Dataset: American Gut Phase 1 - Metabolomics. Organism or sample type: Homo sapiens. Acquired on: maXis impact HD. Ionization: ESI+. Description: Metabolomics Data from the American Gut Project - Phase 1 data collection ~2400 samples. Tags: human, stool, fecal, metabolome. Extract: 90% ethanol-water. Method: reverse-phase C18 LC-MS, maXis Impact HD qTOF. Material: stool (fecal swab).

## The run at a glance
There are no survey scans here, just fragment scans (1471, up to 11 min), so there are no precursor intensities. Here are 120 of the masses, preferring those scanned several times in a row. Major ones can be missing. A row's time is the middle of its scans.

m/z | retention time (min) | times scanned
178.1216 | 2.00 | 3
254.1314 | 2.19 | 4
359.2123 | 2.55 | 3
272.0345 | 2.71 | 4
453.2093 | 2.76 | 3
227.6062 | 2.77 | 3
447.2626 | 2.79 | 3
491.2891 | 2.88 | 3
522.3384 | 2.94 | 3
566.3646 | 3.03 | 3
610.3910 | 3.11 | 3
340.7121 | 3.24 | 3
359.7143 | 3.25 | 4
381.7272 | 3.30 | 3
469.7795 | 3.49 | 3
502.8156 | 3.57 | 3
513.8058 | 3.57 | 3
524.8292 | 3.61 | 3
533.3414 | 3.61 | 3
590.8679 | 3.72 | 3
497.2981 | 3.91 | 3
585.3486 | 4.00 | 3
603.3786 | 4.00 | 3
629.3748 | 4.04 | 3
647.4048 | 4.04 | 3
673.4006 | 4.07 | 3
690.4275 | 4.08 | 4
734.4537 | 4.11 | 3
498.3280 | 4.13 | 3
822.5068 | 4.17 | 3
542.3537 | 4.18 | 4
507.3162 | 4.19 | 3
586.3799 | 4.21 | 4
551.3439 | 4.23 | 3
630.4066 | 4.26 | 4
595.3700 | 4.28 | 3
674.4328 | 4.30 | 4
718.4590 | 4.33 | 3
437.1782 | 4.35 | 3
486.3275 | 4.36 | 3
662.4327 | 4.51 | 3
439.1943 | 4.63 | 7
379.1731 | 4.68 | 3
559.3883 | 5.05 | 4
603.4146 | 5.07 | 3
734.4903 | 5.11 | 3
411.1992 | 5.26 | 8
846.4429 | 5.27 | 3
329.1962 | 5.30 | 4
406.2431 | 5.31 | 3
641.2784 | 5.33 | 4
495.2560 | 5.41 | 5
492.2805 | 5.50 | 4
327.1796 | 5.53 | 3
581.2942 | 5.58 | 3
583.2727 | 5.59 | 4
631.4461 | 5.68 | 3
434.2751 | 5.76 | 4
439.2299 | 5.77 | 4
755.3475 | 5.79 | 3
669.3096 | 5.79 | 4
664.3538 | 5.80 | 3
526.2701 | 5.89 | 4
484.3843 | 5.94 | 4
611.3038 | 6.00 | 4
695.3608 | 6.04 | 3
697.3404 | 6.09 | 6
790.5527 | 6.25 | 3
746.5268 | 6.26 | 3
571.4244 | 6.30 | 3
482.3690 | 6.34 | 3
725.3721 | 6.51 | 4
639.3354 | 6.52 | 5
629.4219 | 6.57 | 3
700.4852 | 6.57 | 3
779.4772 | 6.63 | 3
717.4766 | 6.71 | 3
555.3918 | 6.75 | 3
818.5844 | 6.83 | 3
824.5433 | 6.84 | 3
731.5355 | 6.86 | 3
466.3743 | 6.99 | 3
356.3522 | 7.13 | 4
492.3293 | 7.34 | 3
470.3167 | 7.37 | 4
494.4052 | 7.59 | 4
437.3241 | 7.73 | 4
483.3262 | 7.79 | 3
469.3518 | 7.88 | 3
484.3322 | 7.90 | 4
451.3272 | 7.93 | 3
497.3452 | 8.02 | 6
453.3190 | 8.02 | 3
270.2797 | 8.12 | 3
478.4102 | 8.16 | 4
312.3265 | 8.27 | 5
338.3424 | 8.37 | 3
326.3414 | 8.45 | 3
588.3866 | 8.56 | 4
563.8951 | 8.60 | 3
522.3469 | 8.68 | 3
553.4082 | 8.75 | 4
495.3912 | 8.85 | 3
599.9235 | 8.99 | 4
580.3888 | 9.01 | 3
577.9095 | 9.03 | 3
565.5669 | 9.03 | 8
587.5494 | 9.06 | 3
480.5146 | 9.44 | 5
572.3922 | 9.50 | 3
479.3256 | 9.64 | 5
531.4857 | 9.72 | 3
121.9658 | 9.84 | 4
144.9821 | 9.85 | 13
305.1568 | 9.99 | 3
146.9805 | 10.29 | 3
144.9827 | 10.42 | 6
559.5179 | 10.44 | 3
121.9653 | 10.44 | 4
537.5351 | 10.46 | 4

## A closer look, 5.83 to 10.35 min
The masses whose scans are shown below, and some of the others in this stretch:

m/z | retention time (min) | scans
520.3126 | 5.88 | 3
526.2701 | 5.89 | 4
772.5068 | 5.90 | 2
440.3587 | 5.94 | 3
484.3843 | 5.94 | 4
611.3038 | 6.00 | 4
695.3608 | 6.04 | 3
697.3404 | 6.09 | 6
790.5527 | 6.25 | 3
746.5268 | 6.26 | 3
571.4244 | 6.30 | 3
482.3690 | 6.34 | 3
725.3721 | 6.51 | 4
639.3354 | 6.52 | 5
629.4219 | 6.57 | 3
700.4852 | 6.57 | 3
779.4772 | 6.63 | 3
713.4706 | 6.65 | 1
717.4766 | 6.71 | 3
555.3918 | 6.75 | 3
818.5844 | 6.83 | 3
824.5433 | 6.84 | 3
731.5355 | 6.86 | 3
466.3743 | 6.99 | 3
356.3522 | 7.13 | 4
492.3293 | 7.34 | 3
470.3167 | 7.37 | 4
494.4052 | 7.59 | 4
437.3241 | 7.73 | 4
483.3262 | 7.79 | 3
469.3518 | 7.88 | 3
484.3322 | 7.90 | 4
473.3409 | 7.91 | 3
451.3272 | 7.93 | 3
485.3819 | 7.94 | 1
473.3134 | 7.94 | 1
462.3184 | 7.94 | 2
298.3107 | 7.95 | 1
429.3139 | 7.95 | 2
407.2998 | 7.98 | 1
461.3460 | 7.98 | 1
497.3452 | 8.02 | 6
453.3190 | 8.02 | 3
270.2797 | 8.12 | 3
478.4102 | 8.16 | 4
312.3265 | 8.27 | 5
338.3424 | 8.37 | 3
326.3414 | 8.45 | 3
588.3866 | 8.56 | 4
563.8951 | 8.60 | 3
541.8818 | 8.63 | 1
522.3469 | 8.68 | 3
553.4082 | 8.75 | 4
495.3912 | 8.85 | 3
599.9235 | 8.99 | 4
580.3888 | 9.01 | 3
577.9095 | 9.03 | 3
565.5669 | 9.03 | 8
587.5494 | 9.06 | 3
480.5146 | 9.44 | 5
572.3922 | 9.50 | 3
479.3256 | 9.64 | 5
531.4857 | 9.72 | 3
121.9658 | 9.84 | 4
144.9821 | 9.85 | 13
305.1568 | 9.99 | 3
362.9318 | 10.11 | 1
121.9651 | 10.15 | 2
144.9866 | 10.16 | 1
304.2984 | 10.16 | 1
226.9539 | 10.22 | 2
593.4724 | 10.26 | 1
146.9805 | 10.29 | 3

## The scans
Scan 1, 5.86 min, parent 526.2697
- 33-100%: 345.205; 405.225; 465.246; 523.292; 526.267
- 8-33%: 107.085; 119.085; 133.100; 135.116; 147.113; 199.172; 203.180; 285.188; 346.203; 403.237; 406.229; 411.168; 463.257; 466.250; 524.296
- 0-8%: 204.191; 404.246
Low-mass fragments fit 135.116 C10H15+, 119.085 C9H11+, 107.085 C8H11+.

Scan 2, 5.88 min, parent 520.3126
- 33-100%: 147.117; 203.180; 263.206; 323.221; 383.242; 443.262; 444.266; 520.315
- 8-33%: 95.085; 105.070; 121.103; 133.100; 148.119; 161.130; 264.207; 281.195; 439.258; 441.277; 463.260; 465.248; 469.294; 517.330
Ion formula C25H46NO10+; adduct and structure open. A better scan would help confirm this.
Assigned peaks: 95.085 C7H11+; 105.070 C8H9+; 147.117 C11H15+; 203.180 C15H23+; 264.207 C17H28O2+•; 281.195 C13H29O6+; 323.221 C19H31O4+; 383.242 C21H35O6+; 439.258 C23H37NO7+•; 443.262 C23H39O8+ (loss of C2H7NO2); 520.315 precursor

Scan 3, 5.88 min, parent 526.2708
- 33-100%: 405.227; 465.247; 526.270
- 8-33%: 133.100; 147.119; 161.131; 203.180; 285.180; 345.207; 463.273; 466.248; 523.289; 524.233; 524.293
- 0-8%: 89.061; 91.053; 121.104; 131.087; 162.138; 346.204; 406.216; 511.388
Low-mass fragments fit 91.053 C7H7+.

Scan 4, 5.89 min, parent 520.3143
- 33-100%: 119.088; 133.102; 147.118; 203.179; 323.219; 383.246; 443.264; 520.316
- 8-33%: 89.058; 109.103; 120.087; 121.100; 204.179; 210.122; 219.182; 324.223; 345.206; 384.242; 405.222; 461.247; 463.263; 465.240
Best ion formula, uncertain: C25H46NO10+. A better scan would help confirm this.

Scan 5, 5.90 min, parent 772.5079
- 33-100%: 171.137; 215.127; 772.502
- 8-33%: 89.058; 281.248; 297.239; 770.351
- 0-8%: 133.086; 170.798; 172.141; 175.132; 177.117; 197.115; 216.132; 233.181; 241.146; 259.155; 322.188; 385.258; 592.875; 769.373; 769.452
C37H74NO15+; most likely C37H70O15 as [M+NH4]+. No structure assigned. A better scan would help confirm this.
Assigned peaks: 171.137 C10H19O2+; 175.132 C9H19O3+; 215.127 C11H19O4+; 259.155 C13H23O5+; 281.248 C18H33O2+; 385.258 C21H37O6+; 772.502 precursor

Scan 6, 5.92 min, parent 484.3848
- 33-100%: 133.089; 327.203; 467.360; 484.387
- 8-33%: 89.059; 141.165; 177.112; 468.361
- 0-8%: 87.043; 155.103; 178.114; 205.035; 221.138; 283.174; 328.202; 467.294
Low-mass fragments fit 89.059 C4H9O2+, 87.043 C4H7O2+. Often a marker: 89.059 (polyethylene glycol unit); isomers are possible. Formula candidates: C23H55N3O5P+ 0.21.

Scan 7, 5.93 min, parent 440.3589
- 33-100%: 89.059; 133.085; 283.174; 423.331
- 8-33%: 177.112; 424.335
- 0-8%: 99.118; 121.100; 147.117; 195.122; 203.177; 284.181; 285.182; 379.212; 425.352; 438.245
[M+NH4]+ of C22H46O7; a weak lead is CCCCCCCCCCOCCOCCOCCOCCOCCOCCO or something close to it. Class: Organooxygen compounds.
Assigned peaks: 89.059 C4H9O2+; 147.117 C11H15+; 195.122 C8H19O5+; 283.174 C12H27O7+; 423.331 C22H47O7+ (loss of NH3)

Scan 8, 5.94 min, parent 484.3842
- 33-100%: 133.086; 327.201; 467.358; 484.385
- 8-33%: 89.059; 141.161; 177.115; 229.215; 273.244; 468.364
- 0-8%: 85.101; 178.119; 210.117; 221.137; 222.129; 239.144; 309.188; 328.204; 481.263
[M+NH4]+ of C24H50O8; a weak lead is CCCCCCCCCCOCCOCCOCCOCCOCCOCCOCCO or something close to it. Class: Organooxygen compounds.
Assigned peaks: 85.101 C6H13+; 89.059 C4H9O2+; 221.137 C10H21O5+; 229.215 C14H29O2+; 327.201 C14H31O8+; 467.358 C24H51O8+ (loss of NH3); 484.385 precursor

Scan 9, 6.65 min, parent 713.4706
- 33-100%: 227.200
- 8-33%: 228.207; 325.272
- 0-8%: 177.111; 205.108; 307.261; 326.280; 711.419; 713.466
[M+H]+ of C35H68O14; a weak lead is CCCCCCCCCCCC(=O)OCCOCCOCCOCCOCCOCCOCCOCCOCCOCCOCCC(=O)O or something close to it.
Structure candidates for C35H68O14 [M+H]+, most likely first: CCCCCCCCCCCC(=O)OCCOCCOCCOCCOCCOCCOCCOCCOCCOCCOCCC(=O)O, p=0.42; CCCCCCCCCCCC(=O)OCCOCCOCCOCCOCCOCCOCCOCCOCCOCCOCC(=O)OC, p=0.27; not listed, p=0.31
Assigned peaks: 205.108 C9H17O5+; 227.200 C14H27O2+; 307.261 C20H35O2+; 325.272 C20H37O3+; 713.466 precursor

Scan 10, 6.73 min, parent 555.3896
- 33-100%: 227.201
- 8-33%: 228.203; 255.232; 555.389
Formula candidates: C31H55O8+ 0.40.

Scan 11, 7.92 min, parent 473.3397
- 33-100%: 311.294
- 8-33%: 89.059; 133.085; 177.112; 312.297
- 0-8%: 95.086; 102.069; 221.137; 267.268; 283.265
[M+Na]+ of C31H46O2; a weak lead is Phylloquinone, CC(=CCC1=C(C)C(=O)c2ccccc2C1=O)CCCC(C)CCCC(C)CCCC(C)C or something close to it. A better scan would help confirm this.
Assigned peaks: 95.086 C7H11+; 267.268 C18H35O+; 311.294 C20H39O2+

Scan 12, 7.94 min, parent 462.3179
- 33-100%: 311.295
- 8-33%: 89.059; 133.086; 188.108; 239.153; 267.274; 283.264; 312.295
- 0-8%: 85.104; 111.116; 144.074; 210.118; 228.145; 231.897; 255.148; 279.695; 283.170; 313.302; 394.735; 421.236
Best ion formula, uncertain: C27H44NO5+. A better scan would help confirm this.
Structure candidates for C27H40O5 [M+NH4]+, most likely first: Nummularogenin, CC1CCC2(OC1)OC1CC3C4CCC5CC(O)C(=O)CC5(C)C4CC(=O)C3(C)C1C2C, p=0.07; CC1CCC2(OC1)OC1CC3C4CCC5CC(O)CCC5(C)C4C(=O)C(=O)C3(C)C1C2C, p=0.06; Kammogenin, CC1CCC2(OC1)OC1CC3C4CC=C5CC(O)C(O)CC5(C)C4CC(=O)C3(C)C1C2C, p=0.05; CC1COC2(OC3CC4C5CCC6CC(O)CCC6(C)C5CC(=O)C4(C)C3C2C)C(=O)C1, p=0.03; not listed, p=0.79
Assigned peaks: 111.116 C8H15+; 283.264 C18H35O2+; 311.295 C20H39O2+

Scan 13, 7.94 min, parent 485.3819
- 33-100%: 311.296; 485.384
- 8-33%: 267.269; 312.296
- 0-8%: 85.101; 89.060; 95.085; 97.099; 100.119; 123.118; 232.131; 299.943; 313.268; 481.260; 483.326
Best ion formula, uncertain: C28H53O6+. A better scan would help confirm this.

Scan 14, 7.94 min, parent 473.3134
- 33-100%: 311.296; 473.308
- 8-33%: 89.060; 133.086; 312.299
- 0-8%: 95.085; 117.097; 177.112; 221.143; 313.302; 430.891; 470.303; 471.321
Best ion formula, uncertain: C25H45O8+. A better scan would help confirm this.

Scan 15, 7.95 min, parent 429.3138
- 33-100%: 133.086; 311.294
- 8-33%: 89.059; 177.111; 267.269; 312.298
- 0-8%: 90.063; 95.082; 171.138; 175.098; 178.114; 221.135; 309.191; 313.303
Best ion formula, uncertain: C26H41N2O3+. A better scan would help confirm this.

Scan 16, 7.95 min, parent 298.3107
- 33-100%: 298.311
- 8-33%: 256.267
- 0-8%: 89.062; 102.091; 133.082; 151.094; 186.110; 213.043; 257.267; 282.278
C19H40NO+; most likely C19H39NO as [M+H]+. No structure assigned.

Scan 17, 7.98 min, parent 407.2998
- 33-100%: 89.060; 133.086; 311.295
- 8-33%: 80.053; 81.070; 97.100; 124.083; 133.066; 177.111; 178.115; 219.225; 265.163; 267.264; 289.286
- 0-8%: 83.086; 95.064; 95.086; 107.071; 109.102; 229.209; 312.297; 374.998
Best ion formula, uncertain: C21H43O7+.
Assigned peaks: 81.070 C6H9+; 83.086 C6H11+; 89.060 C4H9O2+; 95.086 C7H11+; 107.071 C4H11O3+; 265.163 C12H25O6+; 311.295 C20H39O2+ (loss of CH4O5)

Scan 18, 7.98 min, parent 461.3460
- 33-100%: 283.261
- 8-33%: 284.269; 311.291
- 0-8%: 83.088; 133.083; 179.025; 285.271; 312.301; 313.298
Best ion formula, uncertain: C25H49O7+. A better scan would help confirm this.
Structure candidates for C25H48O7 [M+H]+, most likely first: CCCCCCCCCCCCCCCC(=O)OCCOCCOCCOCCC(=O)O, p=0.09; CCCCCCCCCCCCCCCC(=O)OCCOCCOCCOCC(=O)OC, p=0.07; not listed, p=0.84
Assigned peaks: 283.261 C18H35O2+

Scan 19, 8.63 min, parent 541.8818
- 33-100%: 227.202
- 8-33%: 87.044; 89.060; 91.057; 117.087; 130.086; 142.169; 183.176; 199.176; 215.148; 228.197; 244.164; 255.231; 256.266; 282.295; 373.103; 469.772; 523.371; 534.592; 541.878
Low-mass fragments fit 130.086 C6H12NO2+, 89.060 C4H9O2+, 87.044 C4H7O2+.

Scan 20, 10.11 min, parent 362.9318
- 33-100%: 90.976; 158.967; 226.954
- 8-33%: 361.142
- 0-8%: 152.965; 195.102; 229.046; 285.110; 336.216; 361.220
Likely salt cluster ion: C2H9O10SNa6+.

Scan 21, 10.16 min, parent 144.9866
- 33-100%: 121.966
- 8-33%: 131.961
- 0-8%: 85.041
Reads as inorganic or metal-containing ion.

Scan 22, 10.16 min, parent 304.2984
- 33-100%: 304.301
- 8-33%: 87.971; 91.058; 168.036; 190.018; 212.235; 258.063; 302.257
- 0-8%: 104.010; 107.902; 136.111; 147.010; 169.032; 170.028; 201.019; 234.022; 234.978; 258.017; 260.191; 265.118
Best ion formula, uncertain: C21H38N+.

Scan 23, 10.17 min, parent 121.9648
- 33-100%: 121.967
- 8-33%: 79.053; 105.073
Reads as inorganic or metal-containing ion. A better scan would help confirm this.

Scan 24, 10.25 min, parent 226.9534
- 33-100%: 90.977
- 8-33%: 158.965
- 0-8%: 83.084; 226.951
Reads as salt cluster ion.

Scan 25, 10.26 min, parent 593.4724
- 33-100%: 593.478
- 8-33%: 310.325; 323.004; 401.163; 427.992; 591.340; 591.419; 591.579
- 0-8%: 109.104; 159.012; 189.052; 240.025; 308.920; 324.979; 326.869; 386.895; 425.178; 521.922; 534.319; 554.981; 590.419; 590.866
Best ion formula, uncertain: C34H66NaO6+. This ion alone may not settle the call.

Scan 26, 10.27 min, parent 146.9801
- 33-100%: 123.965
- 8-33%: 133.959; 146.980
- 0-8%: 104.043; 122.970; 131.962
Reads as inorganic or metal-containing ion.

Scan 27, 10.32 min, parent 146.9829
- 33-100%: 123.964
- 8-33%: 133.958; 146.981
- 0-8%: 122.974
Reads as inorganic or metal-containing ion.

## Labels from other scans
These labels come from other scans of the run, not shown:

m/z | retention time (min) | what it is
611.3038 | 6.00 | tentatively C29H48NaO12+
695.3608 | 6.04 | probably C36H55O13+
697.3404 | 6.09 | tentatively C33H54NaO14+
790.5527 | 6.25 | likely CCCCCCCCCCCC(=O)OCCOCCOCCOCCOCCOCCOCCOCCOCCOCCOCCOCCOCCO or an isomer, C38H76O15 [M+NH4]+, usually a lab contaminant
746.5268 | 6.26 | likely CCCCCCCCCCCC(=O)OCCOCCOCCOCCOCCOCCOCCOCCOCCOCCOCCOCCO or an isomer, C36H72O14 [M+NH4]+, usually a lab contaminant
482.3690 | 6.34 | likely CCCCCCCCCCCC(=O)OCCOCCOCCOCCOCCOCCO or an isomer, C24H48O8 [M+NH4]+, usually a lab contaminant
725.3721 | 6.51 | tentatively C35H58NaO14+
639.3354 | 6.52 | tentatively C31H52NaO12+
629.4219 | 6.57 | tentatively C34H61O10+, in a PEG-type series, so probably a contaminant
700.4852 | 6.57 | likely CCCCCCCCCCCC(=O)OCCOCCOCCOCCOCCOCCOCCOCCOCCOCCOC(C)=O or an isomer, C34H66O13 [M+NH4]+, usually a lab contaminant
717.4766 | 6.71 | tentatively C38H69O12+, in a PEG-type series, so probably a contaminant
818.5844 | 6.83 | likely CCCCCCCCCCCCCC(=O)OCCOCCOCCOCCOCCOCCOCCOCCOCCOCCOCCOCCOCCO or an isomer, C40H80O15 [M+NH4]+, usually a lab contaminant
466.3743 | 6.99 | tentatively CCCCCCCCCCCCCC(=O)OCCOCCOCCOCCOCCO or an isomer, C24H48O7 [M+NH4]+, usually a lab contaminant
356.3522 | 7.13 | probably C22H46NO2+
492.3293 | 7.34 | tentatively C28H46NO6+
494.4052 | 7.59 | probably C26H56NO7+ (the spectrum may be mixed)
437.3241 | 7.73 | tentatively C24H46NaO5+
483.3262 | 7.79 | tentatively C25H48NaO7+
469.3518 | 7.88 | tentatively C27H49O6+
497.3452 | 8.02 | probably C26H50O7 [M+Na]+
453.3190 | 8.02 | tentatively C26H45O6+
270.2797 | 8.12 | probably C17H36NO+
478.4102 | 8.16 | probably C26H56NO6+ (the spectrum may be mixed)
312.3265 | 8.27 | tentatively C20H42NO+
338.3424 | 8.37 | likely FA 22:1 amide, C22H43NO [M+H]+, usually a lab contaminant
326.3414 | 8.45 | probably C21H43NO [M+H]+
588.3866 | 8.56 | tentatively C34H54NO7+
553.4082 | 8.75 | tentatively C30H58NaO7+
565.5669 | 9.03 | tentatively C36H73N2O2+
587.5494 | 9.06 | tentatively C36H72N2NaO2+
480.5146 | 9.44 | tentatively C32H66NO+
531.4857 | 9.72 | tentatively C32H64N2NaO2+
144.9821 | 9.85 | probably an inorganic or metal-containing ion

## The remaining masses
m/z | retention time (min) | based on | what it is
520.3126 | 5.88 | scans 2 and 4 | probably C25H46NO10+
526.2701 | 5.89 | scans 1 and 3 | unassigned
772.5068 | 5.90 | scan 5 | probably C37H70O15 [M+NH4]+, in a PEG-type series, so probably a contaminant
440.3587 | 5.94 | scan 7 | tentatively CCCCCCCCCCOCCOCCOCCOCCOCCOCCO or an isomer, C22H46O7 [M+NH4]+, usually a lab contaminant
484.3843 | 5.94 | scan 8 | tentatively CCCCCCCCCCOCCOCCOCCOCCOCCOCCOCCO or an isomer, C24H50O8 [M+NH4]+, usually a lab contaminant
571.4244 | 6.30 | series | likely a PEG-type polymer or detergent, one of a series 44.026 Da apart in neutral mass
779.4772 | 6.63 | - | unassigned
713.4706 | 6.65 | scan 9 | tentatively CCCCCCCCCCCC(=O)OCCOCCOCCOCCOCCOCCOCCOCCOCCOCCOCCC(=O)O or an isomer, C35H68O14 [M+H]+, usually a lab contaminant
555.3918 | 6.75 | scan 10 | unassigned
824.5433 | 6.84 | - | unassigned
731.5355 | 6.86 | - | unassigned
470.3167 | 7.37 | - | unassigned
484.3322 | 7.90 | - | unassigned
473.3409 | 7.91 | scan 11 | tentatively Phylloquinone or an isomer, C31H46O2 [M+Na]+, though it lies in a PEG-type series
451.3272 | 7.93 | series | likely a PEG-type polymer or detergent, one of a series 44.026 Da apart in neutral mass
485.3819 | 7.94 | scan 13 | tentatively C28H53O6+
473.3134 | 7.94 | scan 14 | tentatively C25H45O8+
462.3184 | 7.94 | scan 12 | tentatively C27H44NO5+
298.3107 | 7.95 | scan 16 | probably C19H39NO [M+H]+
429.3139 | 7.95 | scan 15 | tentatively C26H41N2O3+
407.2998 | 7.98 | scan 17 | tentatively C21H43O7+, in a PEG-type series, so probably a contaminant
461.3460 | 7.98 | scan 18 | tentatively C25H49O7+
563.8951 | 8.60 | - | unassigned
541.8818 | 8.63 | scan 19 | unassigned
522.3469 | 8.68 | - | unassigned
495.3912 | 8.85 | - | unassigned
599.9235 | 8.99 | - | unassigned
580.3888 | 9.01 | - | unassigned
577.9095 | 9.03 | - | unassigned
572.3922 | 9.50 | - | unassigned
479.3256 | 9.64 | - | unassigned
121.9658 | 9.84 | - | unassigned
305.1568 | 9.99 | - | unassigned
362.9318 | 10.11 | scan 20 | probably a salt cluster ion
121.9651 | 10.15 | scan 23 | probably an inorganic or metal-containing ion
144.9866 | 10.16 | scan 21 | probably an inorganic or metal-containing ion
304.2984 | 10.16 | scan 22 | tentatively C21H38N+
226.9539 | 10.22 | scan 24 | probably a salt cluster ion
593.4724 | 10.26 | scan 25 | tentatively C34H66NaO6+
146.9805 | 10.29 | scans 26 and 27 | probably an inorganic or metal-containing ion